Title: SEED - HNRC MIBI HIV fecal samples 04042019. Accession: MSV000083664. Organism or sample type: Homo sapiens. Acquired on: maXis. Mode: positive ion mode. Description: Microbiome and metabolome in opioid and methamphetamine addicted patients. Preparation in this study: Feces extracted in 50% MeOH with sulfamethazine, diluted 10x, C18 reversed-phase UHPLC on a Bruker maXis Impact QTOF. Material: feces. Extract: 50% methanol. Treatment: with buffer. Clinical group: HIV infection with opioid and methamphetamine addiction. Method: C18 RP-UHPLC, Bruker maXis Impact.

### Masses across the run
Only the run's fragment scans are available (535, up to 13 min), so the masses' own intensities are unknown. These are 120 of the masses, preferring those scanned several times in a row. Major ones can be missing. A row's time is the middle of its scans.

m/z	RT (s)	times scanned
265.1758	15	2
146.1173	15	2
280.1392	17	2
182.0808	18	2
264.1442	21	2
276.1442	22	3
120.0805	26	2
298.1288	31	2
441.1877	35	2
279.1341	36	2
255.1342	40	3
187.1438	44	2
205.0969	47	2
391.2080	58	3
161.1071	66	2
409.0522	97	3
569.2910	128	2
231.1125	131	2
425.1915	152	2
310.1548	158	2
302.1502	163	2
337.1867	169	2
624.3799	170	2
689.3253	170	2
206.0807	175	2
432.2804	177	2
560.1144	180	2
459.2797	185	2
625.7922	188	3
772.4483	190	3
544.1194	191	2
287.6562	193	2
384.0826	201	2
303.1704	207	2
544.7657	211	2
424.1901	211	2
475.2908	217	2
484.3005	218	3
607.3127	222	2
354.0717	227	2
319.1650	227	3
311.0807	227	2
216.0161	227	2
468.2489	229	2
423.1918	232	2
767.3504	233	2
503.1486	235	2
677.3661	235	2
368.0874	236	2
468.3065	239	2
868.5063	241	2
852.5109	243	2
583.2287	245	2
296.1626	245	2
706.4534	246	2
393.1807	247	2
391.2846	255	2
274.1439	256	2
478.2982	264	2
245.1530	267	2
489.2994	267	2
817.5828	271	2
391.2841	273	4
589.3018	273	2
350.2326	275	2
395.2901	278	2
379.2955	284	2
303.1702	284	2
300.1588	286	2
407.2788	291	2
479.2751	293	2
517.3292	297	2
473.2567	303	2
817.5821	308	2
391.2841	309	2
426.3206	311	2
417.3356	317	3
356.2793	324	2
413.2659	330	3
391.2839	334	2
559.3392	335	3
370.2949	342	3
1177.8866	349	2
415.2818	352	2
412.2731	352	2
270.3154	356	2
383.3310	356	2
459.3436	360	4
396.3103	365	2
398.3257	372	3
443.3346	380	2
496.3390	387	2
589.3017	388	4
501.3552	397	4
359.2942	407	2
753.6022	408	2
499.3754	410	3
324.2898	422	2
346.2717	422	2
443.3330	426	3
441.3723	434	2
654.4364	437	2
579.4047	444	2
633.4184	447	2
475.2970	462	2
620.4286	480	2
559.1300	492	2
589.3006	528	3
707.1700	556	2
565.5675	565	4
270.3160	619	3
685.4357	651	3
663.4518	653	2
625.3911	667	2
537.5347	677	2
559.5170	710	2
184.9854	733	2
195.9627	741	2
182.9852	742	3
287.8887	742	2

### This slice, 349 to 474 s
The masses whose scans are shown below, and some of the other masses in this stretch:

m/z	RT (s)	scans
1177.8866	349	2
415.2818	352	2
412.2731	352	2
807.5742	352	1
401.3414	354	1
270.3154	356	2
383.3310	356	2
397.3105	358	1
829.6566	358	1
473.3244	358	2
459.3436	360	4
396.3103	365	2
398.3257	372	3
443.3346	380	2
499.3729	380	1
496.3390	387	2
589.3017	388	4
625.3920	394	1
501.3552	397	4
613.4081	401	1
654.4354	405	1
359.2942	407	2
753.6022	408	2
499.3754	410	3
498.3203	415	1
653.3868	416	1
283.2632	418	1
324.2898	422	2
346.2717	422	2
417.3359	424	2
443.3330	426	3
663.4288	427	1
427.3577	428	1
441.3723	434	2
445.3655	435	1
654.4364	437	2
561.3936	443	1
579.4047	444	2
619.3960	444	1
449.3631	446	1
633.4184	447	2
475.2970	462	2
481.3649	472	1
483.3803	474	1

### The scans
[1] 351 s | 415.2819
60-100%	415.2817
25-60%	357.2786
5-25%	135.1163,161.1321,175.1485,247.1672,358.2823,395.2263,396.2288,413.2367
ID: ChenoDeoxyCholic acid, CC(CCC(=O)O)C1CCC2C3C(O)CC4CC(O)CCC4(C)C3CCC12C or a close isomer (C24H40O4, [M+Na]+). Class: Steroids and steroid derivatives.
Peaks:
135.1163 C10H15+
161.1321 C12H17+
175.1485 C13H19+
357.2786 C24H37O2+
415.2817 C24H40NaO4+ (precursor)

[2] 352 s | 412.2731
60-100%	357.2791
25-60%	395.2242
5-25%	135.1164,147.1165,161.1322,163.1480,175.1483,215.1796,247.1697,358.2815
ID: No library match. No confident formula. Low-mass fragments fit 163.1480 C12H19+, 161.1322 C12H17+, 147.1165 C11H15+, 135.1164 C10H15+.

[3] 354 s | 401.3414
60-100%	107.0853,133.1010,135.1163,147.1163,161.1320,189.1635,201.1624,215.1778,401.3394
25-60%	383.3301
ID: Level 3: related to the [M+H-H2O]+ ion of 26-Hydroxycholesterol, CC(CO)CCCC(C)C1CCC2C3CC=C4CC(O)CCC4(C)C3CCC12C, with +O (+15.9949 Da). That gives C27H45O2+. Reads as an extra oxygen (hydroxylated or oxidized form). The link is tentative.
Peaks:
107.0853 C8H11+
133.1010 C10H13+
135.1163 C10H15+
147.1163 C11H15+
161.1320 C12H17+
189.1635 C14H21+
201.1624 C15H21+
401.3394 C27H45O2+ (precursor)

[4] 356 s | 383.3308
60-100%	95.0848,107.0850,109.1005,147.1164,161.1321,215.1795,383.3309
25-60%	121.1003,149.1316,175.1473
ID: Composition C27H43O+; not identified further. Class: Steroids and steroid derivatives.
Peaks:
95.0848 C7H11+
107.0850 C8H11+
109.1005 C8H13+
121.1003 C9H13+
147.1164 C11H15+
149.1316 C11H17+
161.1321 C12H17+
175.1473 C13H19+
215.1795 C16H23+ loss of C11H20O
383.3309 C27H43O+ (precursor)

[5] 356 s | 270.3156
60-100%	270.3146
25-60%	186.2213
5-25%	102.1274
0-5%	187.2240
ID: Composition C18H40N+; not identified further. Class: Organonitrogen compounds.
Peaks:
102.1274 C6H16N+ loss of C12H24
186.2213 C12H28N+ loss of C6H12
270.3146 C18H40N+ (precursor)

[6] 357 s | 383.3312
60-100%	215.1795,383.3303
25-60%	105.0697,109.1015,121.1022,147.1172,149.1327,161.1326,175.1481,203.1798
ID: Composition C27H43O+; not identified further. Class: Steroids and steroid derivatives.
Ranked candidates for C27H46O3 [M+H-2H2O]+:
Dihydroxycholesterol, CC(CCCC(C)C1CCC2C3CC=C4CC(O)CCC4(C)C3CCC12C)C(O)O: 0.06
CC(CCCC(C)C1CCC2C3CC=C4CC(O)CCC4(C)C3CCC12C)COO: 0.04
other: 0.90
Peaks:
105.0697 C8H9+
109.1015 C8H13+
147.1172 C11H15+
149.1327 C11H17+
161.1326 C12H17+
175.1481 C13H19+
203.1798 C15H23+ loss of C12H20O
215.1795 C16H23+ loss of C11H20O
383.3303 C27H43O+ (precursor)

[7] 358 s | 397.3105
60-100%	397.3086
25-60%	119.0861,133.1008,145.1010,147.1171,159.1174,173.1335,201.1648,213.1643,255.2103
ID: Composition C27H41O2+; not identified further. Class: Steroids and steroid derivatives.
Ranked candidates:
3beta,7alpha-Dihydroxy-5-cholestenoate, CC(CCCC(C)C1CCC2C3C(O)C=C4CC(O)CCC4(C)C3CCC12C)C(=O)O as [M+H-2H2O]+: 0.22
CC(CCCC(C)C1CCC2C3C=CC4=CC(O)CCC4(C)C3CCC12C)C(=O)O as [M+H-H2O]+: 0.04
3beta,4beta-dihydroxycholest-5-en-26-oate, CC(CCCC(C)C1CCC2C3CC=C4C(O)C(O)CCC4(C)C3CCC12C)C(=O)O as [M+H-2H2O]+: 0.04
other: 0.70
Peaks:
119.0861 C9H11+
133.1008 C10H13+
145.1010 C11H13+
147.1171 C11H15+
159.1174 C12H15+
255.2103 C19H27+ loss of C8H14O2
397.3086 C27H41O2+ (precursor)

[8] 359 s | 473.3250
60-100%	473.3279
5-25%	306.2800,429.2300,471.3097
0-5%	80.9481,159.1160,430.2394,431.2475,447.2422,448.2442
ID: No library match. No confident formula. Low-mass fragments fit 159.1160 C12H15+.

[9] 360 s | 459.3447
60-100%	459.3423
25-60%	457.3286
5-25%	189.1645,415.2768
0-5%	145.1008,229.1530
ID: Tentative composition C27H48NaO4+.

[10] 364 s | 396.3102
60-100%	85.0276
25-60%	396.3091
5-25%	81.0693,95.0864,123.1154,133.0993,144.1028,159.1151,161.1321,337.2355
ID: Level 3: CAR 16:2 | C23H41NO4 | [M+H]+.
Peaks:
81.0693 C6H9+
85.0276 C4H5O2+
161.1321 C12H17+
337.2355 C20H33O4+ loss of C3H9N
396.3091 C23H42NO4+ (precursor)

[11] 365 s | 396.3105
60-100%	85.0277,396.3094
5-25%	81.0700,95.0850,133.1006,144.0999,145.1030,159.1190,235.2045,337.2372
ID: Composition C23H42NO4+; not identified further. Class: Fatty Acyls.
Peaks:
81.0700 C6H9+
85.0277 C4H5O2+
95.0850 C7H11+
133.1006 C10H13+
235.2045 C16H27O+ loss of C7H15NO3
337.2372 C20H33O4+ loss of C3H9N
396.3094 C23H42NO4+ (precursor)

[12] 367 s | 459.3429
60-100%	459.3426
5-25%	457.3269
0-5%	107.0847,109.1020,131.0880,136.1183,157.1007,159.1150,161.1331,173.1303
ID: Tentative composition C27H48NaO4+. Another ion of the same compound would help confirm this.

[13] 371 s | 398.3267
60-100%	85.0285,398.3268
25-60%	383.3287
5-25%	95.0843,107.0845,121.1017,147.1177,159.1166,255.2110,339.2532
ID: acylcarnitine; CAR 16:1; C23H43NO4; [M+H]+.
Peaks:
85.0285 C4H5O2+
95.0843 C7H11+
107.0845 C8H11+
121.1017 C9H13+
159.1166 C12H15+
339.2532 C20H35O4+ loss of C3H9N
398.3268 C23H44NO4+ (precursor)

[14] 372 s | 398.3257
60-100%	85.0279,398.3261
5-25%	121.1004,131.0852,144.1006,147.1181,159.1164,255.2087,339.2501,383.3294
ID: CAR 16:1, C23H43NO4, [M+H]+; acylcarnitine by its class-specific fragments.
Peaks:
85.0279 C4H5O2+
121.1004 C9H13+
131.0852 C10H11+
144.1006 C7H14NO2+
159.1164 C12H15+
398.3261 C23H44NO4+ (precursor)

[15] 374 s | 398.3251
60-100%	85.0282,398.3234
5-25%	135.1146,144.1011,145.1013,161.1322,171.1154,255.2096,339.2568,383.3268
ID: Tentative composition C23H44NO4+. Class: Fatty Acyls.
Peaks:
85.0282 C4H5O2+
144.1011 C7H14NO2+
145.1013 C11H13+
161.1322 C12H17+
171.1154 C13H15+
398.3234 C23H44NO4+ (precursor)

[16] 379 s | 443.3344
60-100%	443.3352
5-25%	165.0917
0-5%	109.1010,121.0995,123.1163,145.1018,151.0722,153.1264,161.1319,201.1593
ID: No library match. No confident formula. Low-mass fragments fit 161.1319 C12H17+, 123.1163 C9H15+, 109.1010 C8H13+.

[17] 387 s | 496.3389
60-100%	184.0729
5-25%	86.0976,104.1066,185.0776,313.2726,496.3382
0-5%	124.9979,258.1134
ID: LPC 16:0, C24H50NO7P, [M+H]+; lysophosphatidylcholine by its class-specific fragments.
Peaks:
104.1066 C5H14NO+
184.0729 C5H15NO4P+
313.2726 C19H37O3+ loss of C5H14NO4P
496.3382 C24H51NO7P+ (precursor)

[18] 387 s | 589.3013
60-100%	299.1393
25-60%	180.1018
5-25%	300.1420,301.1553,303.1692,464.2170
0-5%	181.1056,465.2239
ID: [M+H]+ of C33H40N4O6; a weak lead is C=CC1=C(C)C(Cc2[nH]c(Cc3[nH]c(C=C4NC(=O)C(C)=C4CC)c(C)c3CCC(=O)O)c(CCC(=O)O)c2C)NC1=O or something close to it. Class: Tetrapyrroles and derivatives.
Peaks:
180.1018 C10H14NO2+
299.1393 C17H19N2O3+
301.1553 C20H19N3+•
303.1692 C17H23N2O3+
464.2170 C26H30N3O5+ loss of C7H11NO

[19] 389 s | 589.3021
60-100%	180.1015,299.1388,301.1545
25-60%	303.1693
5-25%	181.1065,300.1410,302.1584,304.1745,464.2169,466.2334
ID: [M+H]+ of C33H40N4O6; a weak lead is C=CC1=C(C)C(Cc2[nH]c(Cc3[nH]c(C=C4NC(=O)C(C)=C4CC)c(C)c3CCC(=O)O)c(CCC(=O)O)c2C)NC1=O or something close to it. Class: Tetrapyrroles and derivatives.
Peaks:
180.1015 C10H14NO2+
299.1388 C17H19N2O3+
301.1545 C17H21N2O3+
303.1693 C17H23N2O3+
464.2169 C26H30N3O5+ loss of C7H11NO
466.2334 C26H32N3O5+ loss of C7H9NO

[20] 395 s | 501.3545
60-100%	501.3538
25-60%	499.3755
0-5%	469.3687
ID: Composition C29H50NaO5+; not identified further. Another ion of the same compound would help confirm this.

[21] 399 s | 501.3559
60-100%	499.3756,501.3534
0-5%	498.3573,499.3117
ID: Tentative composition C29H50NaO5+. Another ion of the same compound would help confirm this.

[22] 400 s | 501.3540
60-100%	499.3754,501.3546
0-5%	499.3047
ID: Composition C29H50NaO5+; not identified further. Another ion of the same compound would help confirm this.

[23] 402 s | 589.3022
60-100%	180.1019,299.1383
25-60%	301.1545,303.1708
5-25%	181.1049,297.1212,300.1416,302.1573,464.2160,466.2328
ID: [M+H]+ of C33H40N4O6; a weak lead is C=CC1=C(C)C(Cc2[nH]c(Cc3[nH]c(C=C4NC(=O)C(C)=C4CC)c(C)c3CCC(=O)O)c(CCC(=O)O)c2C)NC1=O or something close to it. Class: Tetrapyrroles and derivatives.
Peaks:
180.1019 C10H14NO2+
299.1383 C17H19N2O3+
301.1545 C17H21N2O3+
464.2160 C26H30N3O5+ loss of C7H11NO
466.2328 C26H32N3O5+ loss of C7H9NO

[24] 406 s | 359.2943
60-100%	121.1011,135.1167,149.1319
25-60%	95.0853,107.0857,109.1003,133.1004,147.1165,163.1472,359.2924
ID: [M+H-H2O]+ of C24H40O3; best candidate, uncertain: Lithocholic acid, CC(CCC(=O)O)C1CCC2C3CCC4CC(O)CCC4(C)C3CCC12C. Class: Steroids and steroid derivatives.
Ranked candidates for C24H40O3 [M+H-H2O]+:
Lithocholic acid, CC(CCC(=O)O)C1CCC2C3CCC4CC(O)CCC4(C)C3CCC12C: 0.60
CC(CCC(=O)O)C1CCC2C3CCC4CCCC(O)C4(C)C3CCC12C: 0.04
7alpha-Hydroxy-5beta-cholan-24-oic Acid, CC(CCC(=O)O)C1CCC2C3C(O)CC4CCCCC4(C)C3CCC12C: 0.03
other: 0.33
Peaks:
95.0853 C7H11+
107.0857 C8H11+
109.1003 C8H13+
121.1011 C9H13+
133.1004 C10H13+
135.1167 C10H15+
147.1165 C11H15+
149.1319 C11H17+
163.1472 C12H19+ loss of C12H20O2
359.2924 C24H39O2+ (precursor)

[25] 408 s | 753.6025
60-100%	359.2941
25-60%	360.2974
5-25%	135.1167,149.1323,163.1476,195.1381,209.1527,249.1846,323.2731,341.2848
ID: Comes out with scan 24, and together they fit one molecule, C24H40O3, as [M+H-H2O]+ there and [2M+H]+ here. The ion is then C48H81O6+.
Peaks:
135.1167 C10H15+
149.1323 C11H17+
163.1476 C12H19+
195.1381 C12H19O2+
209.1527 C13H21O2+
249.1846 C16H25O2+
323.2731 C24H35+
359.2941 C24H39O2+

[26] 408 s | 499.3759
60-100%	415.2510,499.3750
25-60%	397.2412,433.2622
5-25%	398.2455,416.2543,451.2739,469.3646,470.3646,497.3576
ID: Tentative composition C30H52NaO4+. A better scan would help confirm this. Much of the strong signal is not assigned to this ion.

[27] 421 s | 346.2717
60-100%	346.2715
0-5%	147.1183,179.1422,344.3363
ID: Composition C20H37NNaO2+; not identified further. Another ion of the same compound would help confirm this.
Peaks:
179.1422 C12H19O+ loss of C8H18NNaO
346.2715 C20H37NNaO2+ (precursor)

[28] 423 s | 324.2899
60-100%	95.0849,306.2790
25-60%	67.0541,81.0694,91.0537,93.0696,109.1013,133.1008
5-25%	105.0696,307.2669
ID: Composition C20H38NO2+; not identified further.
Peaks:
67.0541 C5H7+
81.0694 C6H9+
91.0537 C7H7+
93.0696 C7H9+
95.0849 C7H11+
105.0696 C8H9+
109.1013 C8H13+
133.1008 C10H13+
306.2790 C20H36NO+ loss of H2O

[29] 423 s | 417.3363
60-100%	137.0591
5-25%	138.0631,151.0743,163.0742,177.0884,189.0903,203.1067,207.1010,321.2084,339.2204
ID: Composition C27H45O3+; not identified further. A better scan would help confirm this.
Peaks:
137.0591 C8H9O2+
151.0743 C9H11O2+
163.0742 C10H11O2+
189.0903 C12H13O2+
203.1067 C13H15O2+
207.1010 C12H15O3+

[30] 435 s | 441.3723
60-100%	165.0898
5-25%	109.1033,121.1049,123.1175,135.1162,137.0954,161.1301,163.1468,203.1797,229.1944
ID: Composition C30H49O2+; not identified further.
Peaks:
123.1175 C9H15+
135.1162 C10H15+
137.0954 C9H13O+
163.1468 C12H19+
165.0898 C10H13O2+
203.1797 C15H23+
229.1944 C17H25+

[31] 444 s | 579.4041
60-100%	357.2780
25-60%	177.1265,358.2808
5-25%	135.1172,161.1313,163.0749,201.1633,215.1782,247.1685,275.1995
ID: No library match. No confident formula.

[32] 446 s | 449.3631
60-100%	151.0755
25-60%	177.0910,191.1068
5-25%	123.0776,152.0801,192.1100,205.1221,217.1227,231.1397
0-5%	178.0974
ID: Ion C28H49O4+, likely [M+H]+ of C28H48O4; structure open. Class: Prenol lipids.
Peaks:
151.0755 C9H11O2+
177.0910 C11H13O2+
191.1068 C12H15O2+
205.1221 C13H17O2+
217.1227 C14H17O2+

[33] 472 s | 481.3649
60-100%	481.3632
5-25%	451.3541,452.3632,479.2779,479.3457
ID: Tentative composition C30H50NaO3+. Another ion of the same compound would help confirm this.

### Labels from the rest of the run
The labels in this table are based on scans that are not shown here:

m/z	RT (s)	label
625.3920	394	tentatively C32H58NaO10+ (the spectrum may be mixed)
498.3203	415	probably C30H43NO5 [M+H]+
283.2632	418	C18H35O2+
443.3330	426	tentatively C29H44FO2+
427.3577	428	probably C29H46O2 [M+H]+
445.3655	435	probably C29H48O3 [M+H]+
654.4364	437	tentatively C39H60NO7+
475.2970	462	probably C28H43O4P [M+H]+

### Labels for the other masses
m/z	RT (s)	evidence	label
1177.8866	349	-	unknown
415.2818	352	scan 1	ChenoDeoxyCholic acid or an isomer, C24H40O4 [M+Na]+
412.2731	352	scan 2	unknown
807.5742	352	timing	probably [2M+Na]+ of the molecule that gives 415.2818 (ChenoDeoxyCholic acid or an isomer)
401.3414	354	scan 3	C27H45O2+
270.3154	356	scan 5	C18H40N+
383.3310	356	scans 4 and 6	C27H43O+
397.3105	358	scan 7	C27H41O2+
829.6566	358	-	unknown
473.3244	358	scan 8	unknown
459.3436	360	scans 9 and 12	tentatively C27H48NaO4+
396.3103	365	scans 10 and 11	CAR 16:2, C23H41NO4 [M+H]+
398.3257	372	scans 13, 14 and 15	CAR 16:1, C23H43NO4 [M+H]+
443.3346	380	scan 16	unknown
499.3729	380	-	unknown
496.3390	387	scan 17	LPC 16:0, C24H50NO7P [M+H]+
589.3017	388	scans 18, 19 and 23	tentatively C=CC1=C(C)C(Cc2[nH]c(Cc3[nH]c(C=C4NC(=O)C(C)=C4CC)c(C)c3CCC(=O)O)c(CCC(=O)O)c2C)NC1=O or an isomer, C33H40N4O6 [M+H]+
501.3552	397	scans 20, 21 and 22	probably C29H50NaO5+
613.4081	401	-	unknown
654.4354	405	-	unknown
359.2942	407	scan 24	tentatively Lithocholic acid, C24H40O3 [M+H-H2O]+
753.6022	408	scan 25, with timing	probably [2M+H]+ of the molecule that gives 359.2942 (tentatively Lithocholic acid)
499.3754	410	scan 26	tentatively C30H52NaO4+ (the spectrum may be mixed)
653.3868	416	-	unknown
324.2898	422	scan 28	C20H38NO2+
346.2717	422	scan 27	probably C20H37NNaO2+
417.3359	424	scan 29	probably C27H45O3+
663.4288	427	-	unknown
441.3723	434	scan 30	C30H49O2+
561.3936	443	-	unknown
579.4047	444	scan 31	unknown
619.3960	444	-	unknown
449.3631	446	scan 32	probably C28H48O4 [M+H]+
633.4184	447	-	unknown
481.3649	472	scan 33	tentatively C30H50NaO3+
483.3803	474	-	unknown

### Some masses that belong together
- At 352 s, 2 masses probably come from one molecule, ChenoDeoxyCholic acid or an isomer (C24H40O4): 415.2818 [M+Na]+ and 807.5742 [2M+Na]+.
- At 407 s, 2 masses probably come from one molecule, tentatively Lithocholic acid (C24H40O3): 359.2942 [M+H-H2O]+ and 753.6022 [2M+H]+.